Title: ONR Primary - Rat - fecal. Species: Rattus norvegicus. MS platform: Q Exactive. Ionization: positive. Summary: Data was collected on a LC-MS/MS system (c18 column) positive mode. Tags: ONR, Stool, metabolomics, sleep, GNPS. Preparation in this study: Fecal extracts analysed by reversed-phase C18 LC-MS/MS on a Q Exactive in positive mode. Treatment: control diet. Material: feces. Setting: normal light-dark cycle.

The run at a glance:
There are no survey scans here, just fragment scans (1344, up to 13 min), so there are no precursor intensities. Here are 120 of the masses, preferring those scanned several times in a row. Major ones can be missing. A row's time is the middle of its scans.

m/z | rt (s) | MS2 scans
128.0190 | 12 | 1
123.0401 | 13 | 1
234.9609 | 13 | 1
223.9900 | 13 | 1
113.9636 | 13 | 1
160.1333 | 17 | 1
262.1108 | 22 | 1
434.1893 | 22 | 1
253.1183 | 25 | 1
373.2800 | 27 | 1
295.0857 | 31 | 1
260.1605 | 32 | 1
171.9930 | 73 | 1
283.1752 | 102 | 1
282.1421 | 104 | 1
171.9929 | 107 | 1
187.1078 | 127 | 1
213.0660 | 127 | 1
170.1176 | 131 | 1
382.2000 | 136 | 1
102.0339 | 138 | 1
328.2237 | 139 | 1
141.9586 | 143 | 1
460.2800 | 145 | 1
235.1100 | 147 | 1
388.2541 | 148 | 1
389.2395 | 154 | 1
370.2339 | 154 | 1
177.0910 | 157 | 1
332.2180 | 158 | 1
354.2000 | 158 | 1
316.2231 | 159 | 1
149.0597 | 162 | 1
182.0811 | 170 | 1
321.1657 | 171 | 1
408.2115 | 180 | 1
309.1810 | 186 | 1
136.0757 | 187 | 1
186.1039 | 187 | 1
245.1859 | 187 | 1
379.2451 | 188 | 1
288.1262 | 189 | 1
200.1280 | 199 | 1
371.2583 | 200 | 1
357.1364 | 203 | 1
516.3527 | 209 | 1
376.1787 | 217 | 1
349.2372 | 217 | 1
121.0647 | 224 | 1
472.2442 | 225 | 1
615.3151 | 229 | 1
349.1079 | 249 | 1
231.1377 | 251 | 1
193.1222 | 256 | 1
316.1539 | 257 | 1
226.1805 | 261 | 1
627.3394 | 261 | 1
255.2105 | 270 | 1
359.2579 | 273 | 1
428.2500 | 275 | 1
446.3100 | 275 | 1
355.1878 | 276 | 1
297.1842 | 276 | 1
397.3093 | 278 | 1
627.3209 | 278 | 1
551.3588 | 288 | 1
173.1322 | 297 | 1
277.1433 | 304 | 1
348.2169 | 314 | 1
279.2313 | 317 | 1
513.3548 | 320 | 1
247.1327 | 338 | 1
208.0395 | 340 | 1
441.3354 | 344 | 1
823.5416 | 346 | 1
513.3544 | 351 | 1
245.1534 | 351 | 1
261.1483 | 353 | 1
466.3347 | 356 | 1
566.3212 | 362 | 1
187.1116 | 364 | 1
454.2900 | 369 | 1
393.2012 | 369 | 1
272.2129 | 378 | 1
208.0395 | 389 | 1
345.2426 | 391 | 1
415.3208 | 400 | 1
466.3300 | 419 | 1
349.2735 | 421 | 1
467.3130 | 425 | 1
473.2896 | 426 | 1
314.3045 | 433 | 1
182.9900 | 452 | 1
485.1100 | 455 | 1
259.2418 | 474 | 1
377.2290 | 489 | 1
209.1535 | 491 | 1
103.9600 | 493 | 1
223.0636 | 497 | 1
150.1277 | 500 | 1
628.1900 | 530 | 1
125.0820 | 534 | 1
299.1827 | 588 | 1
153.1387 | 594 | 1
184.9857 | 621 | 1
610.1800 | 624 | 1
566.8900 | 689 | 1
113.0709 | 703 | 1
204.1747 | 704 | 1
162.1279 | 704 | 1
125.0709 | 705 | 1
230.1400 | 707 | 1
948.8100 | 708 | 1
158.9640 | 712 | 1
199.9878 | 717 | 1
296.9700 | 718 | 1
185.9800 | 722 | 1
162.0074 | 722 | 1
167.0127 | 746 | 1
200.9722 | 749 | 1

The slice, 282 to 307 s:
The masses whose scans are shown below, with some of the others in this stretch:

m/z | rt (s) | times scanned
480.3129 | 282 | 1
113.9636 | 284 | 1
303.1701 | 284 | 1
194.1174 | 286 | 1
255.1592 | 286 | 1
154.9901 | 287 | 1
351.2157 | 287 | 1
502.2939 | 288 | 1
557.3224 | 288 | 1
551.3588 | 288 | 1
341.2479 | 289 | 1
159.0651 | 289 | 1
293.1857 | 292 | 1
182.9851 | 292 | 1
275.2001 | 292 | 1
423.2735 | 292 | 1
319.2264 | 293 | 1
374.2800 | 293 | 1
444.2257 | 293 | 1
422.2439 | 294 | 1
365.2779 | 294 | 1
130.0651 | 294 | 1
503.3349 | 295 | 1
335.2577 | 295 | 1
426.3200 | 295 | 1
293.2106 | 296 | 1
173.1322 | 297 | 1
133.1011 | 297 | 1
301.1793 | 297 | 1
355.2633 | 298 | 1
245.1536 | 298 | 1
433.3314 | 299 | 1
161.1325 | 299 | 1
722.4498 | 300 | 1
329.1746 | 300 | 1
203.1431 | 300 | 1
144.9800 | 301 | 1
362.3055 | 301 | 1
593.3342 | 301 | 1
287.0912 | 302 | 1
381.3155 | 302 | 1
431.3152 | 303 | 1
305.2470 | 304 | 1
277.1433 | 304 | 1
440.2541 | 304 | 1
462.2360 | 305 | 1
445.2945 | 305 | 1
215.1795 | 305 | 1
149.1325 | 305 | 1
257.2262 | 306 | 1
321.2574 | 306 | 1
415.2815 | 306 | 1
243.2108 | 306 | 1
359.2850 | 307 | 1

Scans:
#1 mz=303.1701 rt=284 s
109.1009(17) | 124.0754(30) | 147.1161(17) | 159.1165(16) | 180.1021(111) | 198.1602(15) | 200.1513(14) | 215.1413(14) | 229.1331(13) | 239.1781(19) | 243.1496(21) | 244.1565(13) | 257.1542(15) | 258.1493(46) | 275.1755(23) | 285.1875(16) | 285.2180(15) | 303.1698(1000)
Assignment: Ion formula probably C17H23N2O3+.
Peaks: 109.1009 = C8H13+ | 124.0754 = C7H10NO+ | 147.1161 = C11H15+ | 159.1165 = C12H15+ | 180.1021 = C10H14NO2+ | 229.1331 = C14H17N2O+ | 243.1496 = C15H19N2O+ | 244.1565 = C15H20N2O+• | 258.1493 = C16H20NO2+ | 275.1755 = C16H23N2O2+ | 303.1698 = C17H23N2O3+ (precursor)

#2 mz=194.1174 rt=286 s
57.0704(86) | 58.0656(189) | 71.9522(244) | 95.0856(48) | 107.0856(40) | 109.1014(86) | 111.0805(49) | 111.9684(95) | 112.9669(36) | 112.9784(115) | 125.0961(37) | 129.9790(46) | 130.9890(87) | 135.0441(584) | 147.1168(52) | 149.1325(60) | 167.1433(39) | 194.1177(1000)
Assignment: Ion C11H16NO2+, likely [M]+ of C11H16NO2; structure open.
Peaks: 57.0704 = C4H9+ | 58.0656 = C3H8N+ | 95.0856 = C7H11+ | 107.0856 = C8H11+ | 109.1014 = C8H13+ | 111.0805 = C7H11O+ | 125.0961 = C8H13O+ | 135.0441 = C8H7O2+ | 194.1177 = C11H16NO2+ (precursor)
Structure candidates for C11H16NO2 [M]+, most likely first: (4-carboxyphenyl)methyl-trimethylazanium, C[N+](C)(C)Cc1ccc(C(=O)O)cc1 0.48 | (3-carboxyphenyl)methyl-trimethylazanium, C[N+](C)(C)Cc1cccc(C(=O)O)c1 0.03 | something else 0.49

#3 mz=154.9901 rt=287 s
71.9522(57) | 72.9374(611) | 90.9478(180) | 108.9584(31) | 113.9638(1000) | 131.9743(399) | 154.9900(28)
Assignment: Reads as inorganic or metal-containing ion.

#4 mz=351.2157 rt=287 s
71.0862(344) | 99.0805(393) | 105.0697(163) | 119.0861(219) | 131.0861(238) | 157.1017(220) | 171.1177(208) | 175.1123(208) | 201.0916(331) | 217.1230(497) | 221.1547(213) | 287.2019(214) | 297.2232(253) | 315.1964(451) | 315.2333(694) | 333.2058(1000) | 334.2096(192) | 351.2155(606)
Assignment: Ion C20H31O5+, likely [M+H]+ of C20H30O5; structure open.
Peaks: 71.0862 = C5H11+ | 99.0805 = C6H11O+ | 105.0697 = C8H9+ | 119.0861 = C9H11+ | 131.0861 = C10H11+ | 157.1017 = C12H13+ | 171.1177 = C13H15+ | 175.1123 = C12H15O+ | 217.1230 = C14H17O2+ | 221.1547 = C14H21O2+ | 287.2019 = C19H27O2+ | 315.1964 = C20H27O3+ | 333.2058 = C20H29O4+ | 351.2155 = C20H31O5+ (precursor)
Structure candidates for C20H30O5 [M+H]+, most likely first: 15-dehydro-prostaglandin I2, CCCCCC(=O)C=CC1C(O)CC2OC(=CCCCC(=O)O)CC21 0.48 | something else 0.52

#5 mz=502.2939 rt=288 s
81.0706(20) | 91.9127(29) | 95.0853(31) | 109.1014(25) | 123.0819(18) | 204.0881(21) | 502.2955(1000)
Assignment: Ion formula probably C27H45NNaO4S+. This ion alone may not settle the call.
Peaks: 81.0706 = C6H9+ | 95.0853 = C7H11+ | 109.1014 = C8H13+ | 502.2955 = C27H45NNaO4S+ (precursor)

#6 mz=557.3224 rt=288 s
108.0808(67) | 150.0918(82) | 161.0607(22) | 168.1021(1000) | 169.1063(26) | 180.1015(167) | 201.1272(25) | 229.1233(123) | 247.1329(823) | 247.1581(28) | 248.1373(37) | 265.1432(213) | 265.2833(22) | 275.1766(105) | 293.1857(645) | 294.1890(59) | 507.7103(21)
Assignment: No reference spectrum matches. Ranked ion formulas (unconfirmed): C31H45N2O7+ 0.43. Small ions: 150.0918 C9H12NO+, 108.0808 C7H10N+.

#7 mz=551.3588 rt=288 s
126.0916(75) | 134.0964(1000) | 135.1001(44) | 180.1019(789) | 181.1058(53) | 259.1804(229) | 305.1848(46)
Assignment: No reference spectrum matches. No confident formula. Small ions: 134.0964 C9H12N+, 126.0916 C7H12NO+.

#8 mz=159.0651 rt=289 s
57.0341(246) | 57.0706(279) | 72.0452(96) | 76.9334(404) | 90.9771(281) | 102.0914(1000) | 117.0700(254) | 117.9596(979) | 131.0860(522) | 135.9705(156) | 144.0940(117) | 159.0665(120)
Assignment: Ion formula probably C7H11O4+. The call may need more than this one scan.

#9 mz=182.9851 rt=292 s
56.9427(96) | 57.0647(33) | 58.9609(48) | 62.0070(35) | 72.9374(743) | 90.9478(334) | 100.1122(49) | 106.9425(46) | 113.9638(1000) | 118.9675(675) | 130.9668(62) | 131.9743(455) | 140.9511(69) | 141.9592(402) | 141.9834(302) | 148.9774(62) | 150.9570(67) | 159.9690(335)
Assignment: Reads as inorganic or metal-containing ion.

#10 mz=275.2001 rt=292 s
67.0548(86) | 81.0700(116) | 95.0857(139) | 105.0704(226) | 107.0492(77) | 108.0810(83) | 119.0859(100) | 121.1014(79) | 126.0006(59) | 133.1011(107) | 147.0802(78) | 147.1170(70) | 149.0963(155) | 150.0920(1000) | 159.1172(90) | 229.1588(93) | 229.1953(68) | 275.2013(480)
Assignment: Ion formula probably C18H27O2+.

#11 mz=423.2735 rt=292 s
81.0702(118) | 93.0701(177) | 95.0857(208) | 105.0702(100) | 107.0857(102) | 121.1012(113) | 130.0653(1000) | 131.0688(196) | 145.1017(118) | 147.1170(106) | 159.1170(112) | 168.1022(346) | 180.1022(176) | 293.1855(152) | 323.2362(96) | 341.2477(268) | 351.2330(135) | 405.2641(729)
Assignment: Ion C24H39O6+, likely [M+H]+ of C24H38O6; structure open. This scan alone may not settle the call.
Peaks: 81.0702 = C6H9+ | 93.0701 = C7H9+ | 95.0857 = C7H11+ | 105.0702 = C8H9+ | 107.0857 = C8H11+ | 121.1012 = C9H13+ | 145.1017 = C11H13+ | 147.1170 = C11H15+ | 159.1170 = C12H15+ | 323.2362 = C23H31O+ | 341.2477 = C23H33O2+ | 351.2330 = C24H31O2+ | 405.2641 = C24H37O5+

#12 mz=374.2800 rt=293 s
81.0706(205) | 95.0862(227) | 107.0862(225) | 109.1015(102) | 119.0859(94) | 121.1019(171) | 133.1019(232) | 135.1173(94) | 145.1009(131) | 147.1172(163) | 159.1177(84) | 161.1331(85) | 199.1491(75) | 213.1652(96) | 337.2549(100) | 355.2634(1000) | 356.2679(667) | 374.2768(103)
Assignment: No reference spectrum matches. No confident formula. Small ions: 161.1331 C12H17+, 159.1177 C12H15+, 147.1172 C11H15+, 145.1009 C11H13+, 135.1173 C10H15+, 133.1019 C10H13+, 121.1019 C9H13+, 119.0859 C9H11+, 109.1015 C8H13+, 107.0862 C8H11+, 95.0862 C7H11+, 81.0706 C6H9+.

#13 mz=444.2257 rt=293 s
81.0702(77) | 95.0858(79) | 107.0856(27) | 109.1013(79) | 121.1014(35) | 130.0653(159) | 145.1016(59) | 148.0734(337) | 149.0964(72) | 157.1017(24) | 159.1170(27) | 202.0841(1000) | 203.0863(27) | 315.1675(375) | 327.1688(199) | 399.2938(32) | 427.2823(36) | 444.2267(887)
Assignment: Ion formula probably C25H31N3NaO3+. This scan alone may not settle the call.
Peaks: 81.0702 = C6H9+ | 95.0858 = C7H11+ | 109.1013 = C8H13+ | 130.0653 = C9H8N+ | 145.1016 = C11H13+ | 148.0734 = C7H11NNaO+ | 149.0964 = C10H13O+ | 202.0841 = C10H13NNaO2+ | 315.1675 = C16H24N2NaO3+ | 327.1688 = C17H24N2NaO3+ | 444.2267 = C25H31N3NaO3+ (precursor)

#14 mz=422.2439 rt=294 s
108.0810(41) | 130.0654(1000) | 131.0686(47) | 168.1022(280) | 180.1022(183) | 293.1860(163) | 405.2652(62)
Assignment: Ion C25H32N3O3+, likely [M+H]+ of C25H31N3O3; structure open.
Peaks: 108.0810 = C7H10N+ | 130.0654 = C9H8N+ | 168.1022 = C9H14NO2+ | 180.1022 = C10H14NO2+ | 293.1860 = C16H25N2O3+

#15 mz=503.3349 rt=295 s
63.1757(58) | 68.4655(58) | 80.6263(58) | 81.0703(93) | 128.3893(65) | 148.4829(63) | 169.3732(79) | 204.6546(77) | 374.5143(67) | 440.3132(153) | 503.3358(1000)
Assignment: Ion formula probably C28H48NaO6+. This ion alone may not settle the call.

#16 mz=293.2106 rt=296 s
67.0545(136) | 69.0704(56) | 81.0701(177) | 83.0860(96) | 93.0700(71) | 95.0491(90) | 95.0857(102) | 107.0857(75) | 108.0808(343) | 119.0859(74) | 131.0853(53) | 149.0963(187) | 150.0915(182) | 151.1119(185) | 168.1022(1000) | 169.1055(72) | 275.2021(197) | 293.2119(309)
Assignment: Ion formula C18H29O3+; adduct and structure open. Some main peaks are unassigned, so the spectrum may be mixed.

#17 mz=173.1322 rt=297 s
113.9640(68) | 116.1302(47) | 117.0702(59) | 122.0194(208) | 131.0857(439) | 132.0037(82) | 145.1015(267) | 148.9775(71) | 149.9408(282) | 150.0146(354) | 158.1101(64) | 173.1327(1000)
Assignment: Ion formula C13H17+; adduct and structure open. May be an in-source fragment.

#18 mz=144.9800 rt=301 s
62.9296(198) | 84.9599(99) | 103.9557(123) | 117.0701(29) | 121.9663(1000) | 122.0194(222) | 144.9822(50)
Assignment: Reads as inorganic or metal-containing ion.

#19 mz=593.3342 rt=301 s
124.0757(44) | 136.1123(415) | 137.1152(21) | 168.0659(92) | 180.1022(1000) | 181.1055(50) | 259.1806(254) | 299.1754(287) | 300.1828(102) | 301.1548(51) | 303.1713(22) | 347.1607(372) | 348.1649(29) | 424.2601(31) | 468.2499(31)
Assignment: Tentatively Urobilinogen, CCC1=C(C)C(Cc2[nH]c(Cc3[nH]c(CC4NC(=O)C(C)=C4CC)c(C)c3CCC(=O)O)c(CCC(=O)O)c2C)NC1=O (C33H44N4O6, [M+H]+). Likely class: Tetrapyrroles and derivatives.
Peaks: 124.0757 = C7H10NO+ | 136.1123 = C9H14N+ | 168.0659 = C8H10NO3+ | 180.1022 = C10H14NO2+ | 259.1806 = C16H23N2O+ | 299.1754 = C18H23N2O2+ | 300.1828 = C18H24N2O2+• | 301.1548 = C17H21N2O3+ | 347.1607 = C18H23N2O5+
Structure candidates for C33H44N4O6 [M+H]+, most likely first: Urobilinogen, CCC1=C(C)C(Cc2[nH]c(Cc3[nH]c(CC4NC(=O)C(C)=C4CC)c(C)c3CCC(=O)O)c(CCC(=O)O)c2C)NC1=O 0.61 | CCC1=C(C)C(Cc2[nH]c(Cc3[nH]c(CC4NC(=O)C(CC)=C4C)c(C)c3CCC(=O)O)c(CCC(=O)O)c2C)NC1=O 0.08 | something else 0.31

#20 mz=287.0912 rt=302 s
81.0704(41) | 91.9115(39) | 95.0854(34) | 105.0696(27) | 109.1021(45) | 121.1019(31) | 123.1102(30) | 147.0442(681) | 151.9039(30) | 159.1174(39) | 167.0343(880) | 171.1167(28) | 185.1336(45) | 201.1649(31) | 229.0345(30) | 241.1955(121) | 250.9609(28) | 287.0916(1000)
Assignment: Likely Sakuranetin, COc1cc(O)c2c(c1)OC(c1ccc(O)cc1)CC2=O (C16H14O5, [M+H]+). Likely class: Flavonoids.
Peaks: 81.0704 = C6H9+ | 147.0442 = C9H7O2+ | 167.0343 = C8H7O4+ | 287.0916 = C16H15O5+ (precursor)
Structure candidates for C16H14O5 [M+H]+, most likely first: Sakuranetin, COc1cc(O)c2c(c1)OC(c1ccc(O)cc1)CC2=O 0.70 | something else 0.30

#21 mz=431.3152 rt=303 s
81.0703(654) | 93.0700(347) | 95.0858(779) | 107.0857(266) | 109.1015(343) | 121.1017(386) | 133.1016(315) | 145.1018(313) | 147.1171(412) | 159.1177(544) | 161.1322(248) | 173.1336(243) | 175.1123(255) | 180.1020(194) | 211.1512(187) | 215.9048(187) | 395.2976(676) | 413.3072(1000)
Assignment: Ion C27H43O4+, likely [M+H]+ of C27H42O4; structure open.
Peaks: 81.0703 = C6H9+ | 93.0700 = C7H9+ | 95.0858 = C7H11+ | 107.0857 = C8H11+ | 109.1015 = C8H13+ | 121.1017 = C9H13+ | 133.1016 = C10H13+ | 145.1018 = C11H13+ | 147.1171 = C11H15+ | 159.1177 = C12H15+ | 161.1322 = C12H17+ | 173.1336 = C13H17+ | 175.1123 = C12H15O+ | 413.3072 = C27H41O3+
Structure candidates for C27H42O4 [M+H]+, most likely first: 3beta-hydroxycholest-5-en-7-one-26-oate, CC(CCCC(C)C1CCC2C3C(=O)C=C4CC(O)CCC4(C)C3CCC12C)C(=O)O 0.18 | CC1=C(CCC(C)CO)OC2CC3C4CCC5CC(O)CCC5(C)C4CC(=O)C3(C)C12 0.05 | CC=C1C(=O)C2C(CCC3(C)C(C(C)CCC(=O)OC)CCC23)C2(C)CCC(O)CC12 0.05 | CC1CCC(C(C)C2CCC3C4=CC(=O)C5CC(O)CCC5(C)C4CCC32C)OC1O 0.03 | something else 0.69

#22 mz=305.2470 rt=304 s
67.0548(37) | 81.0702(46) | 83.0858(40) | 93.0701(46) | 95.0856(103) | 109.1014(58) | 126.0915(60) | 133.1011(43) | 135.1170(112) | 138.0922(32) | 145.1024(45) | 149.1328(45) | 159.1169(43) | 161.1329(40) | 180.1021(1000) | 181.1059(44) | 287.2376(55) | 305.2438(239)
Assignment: Ion formula C20H33O2+; adduct and structure open. Some main peaks are unassigned, so the spectrum may be mixed.

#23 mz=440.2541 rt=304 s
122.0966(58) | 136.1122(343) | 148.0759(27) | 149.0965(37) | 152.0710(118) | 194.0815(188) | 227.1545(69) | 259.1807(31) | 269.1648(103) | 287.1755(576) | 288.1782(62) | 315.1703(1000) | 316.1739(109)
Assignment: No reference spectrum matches. Ranked ion formulas (unconfirmed): C25H34N3O4+ 0.65. If right, neutral C25H33N3O4, [M+H]+. If C25H34N3O4+: fragments: 315.1703 C18H23N2O3+, 287.1755 C17H23N2O2+, 269.1648 C17H21N2O+, 227.1545 C15H19N2+, 194.0815 C10H12NO3+, 152.0710 C8H10NO2+, 136.1122 C9H14N+, 122.0966 C8H12N+.

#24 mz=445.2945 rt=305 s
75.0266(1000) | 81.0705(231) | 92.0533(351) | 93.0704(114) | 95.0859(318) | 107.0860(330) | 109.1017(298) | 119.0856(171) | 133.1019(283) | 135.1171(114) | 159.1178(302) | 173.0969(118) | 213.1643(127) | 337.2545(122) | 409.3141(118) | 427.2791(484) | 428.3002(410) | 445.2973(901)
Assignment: Ion formula probably C27H41O5+.
Peaks: 81.0705 = C6H9+ | 93.0704 = C7H9+ | 95.0859 = C7H11+ | 107.0860 = C8H11+ | 109.1017 = C8H13+ | 119.0856 = C9H11+ | 133.1019 = C10H13+ | 135.1171 = C10H15+ | 159.1178 = C12H15+ | 173.0969 = C12H13O+ | 213.1643 = C16H21+ | 337.2545 = C24H33O+ | 445.2973 = C27H41O5+ (precursor)

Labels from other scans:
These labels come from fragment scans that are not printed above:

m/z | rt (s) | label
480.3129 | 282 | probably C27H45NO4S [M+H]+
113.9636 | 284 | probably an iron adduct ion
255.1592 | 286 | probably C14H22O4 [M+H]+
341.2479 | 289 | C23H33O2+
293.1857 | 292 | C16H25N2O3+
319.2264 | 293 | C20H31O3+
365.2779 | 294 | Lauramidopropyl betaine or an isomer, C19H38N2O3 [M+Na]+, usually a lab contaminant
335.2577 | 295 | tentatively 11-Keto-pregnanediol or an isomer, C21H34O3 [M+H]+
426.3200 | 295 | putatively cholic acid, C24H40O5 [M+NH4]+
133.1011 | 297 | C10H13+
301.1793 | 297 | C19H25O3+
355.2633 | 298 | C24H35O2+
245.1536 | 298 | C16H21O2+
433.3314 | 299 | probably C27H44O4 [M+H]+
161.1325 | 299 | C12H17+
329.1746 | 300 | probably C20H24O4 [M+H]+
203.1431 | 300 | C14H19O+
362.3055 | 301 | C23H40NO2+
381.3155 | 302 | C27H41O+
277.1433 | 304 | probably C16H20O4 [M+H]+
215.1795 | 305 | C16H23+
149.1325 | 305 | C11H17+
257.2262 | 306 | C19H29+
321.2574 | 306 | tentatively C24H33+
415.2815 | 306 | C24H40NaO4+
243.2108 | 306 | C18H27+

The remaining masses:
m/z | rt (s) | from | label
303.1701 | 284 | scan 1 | tentatively C17H23N2O3+
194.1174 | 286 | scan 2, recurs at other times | probably C11H16NO2 [M]+ (perhaps background, or a peak's tail)
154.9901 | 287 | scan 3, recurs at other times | probably an inorganic or metal-containing ion (perhaps background, or a peak's tail)
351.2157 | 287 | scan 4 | probably C20H30O5 [M+H]+
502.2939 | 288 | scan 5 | tentatively C27H45NNaO4S+
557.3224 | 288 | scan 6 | not assigned
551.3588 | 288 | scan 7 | not assigned
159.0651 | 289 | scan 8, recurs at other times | tentatively C7H11O4+ (perhaps background, or a peak's tail)
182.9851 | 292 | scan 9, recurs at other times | probably an inorganic or metal-containing ion (perhaps background, or a peak's tail)
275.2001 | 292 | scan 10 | tentatively C18H27O2+
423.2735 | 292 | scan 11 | probably C24H38O6 [M+H]+
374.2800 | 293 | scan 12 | not assigned
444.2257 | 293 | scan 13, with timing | probably [M+Na]+ of the molecule that gives 422.2439 (C25H31N3O3)
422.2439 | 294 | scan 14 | probably C25H31N3O3 [M+H]+
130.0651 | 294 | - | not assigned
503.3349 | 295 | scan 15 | tentatively C28H48NaO6+
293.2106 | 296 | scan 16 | probably C18H29O3+ (the spectrum may be mixed)
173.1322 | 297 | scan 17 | probably C13H17+
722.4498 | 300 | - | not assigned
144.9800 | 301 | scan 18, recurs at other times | probably an inorganic or metal-containing ion (perhaps background, or a peak's tail)
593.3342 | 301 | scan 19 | tentatively Urobilinogen, C33H44N4O6 [M+H]+
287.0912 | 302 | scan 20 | likely Sakuranetin, C16H14O5 [M+H]+
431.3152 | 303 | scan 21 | probably C27H42O4 [M+H]+
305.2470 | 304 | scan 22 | probably C20H33O2+ (the spectrum may be mixed)
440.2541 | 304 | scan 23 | not assigned
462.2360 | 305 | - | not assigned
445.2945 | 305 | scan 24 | tentatively C27H41O5+
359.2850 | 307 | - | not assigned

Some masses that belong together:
- At 294 s, 2 masses probably come from one molecule, C25H31N3O3: 422.2439 [M+H]+ and 444.2257 [M+Na]+.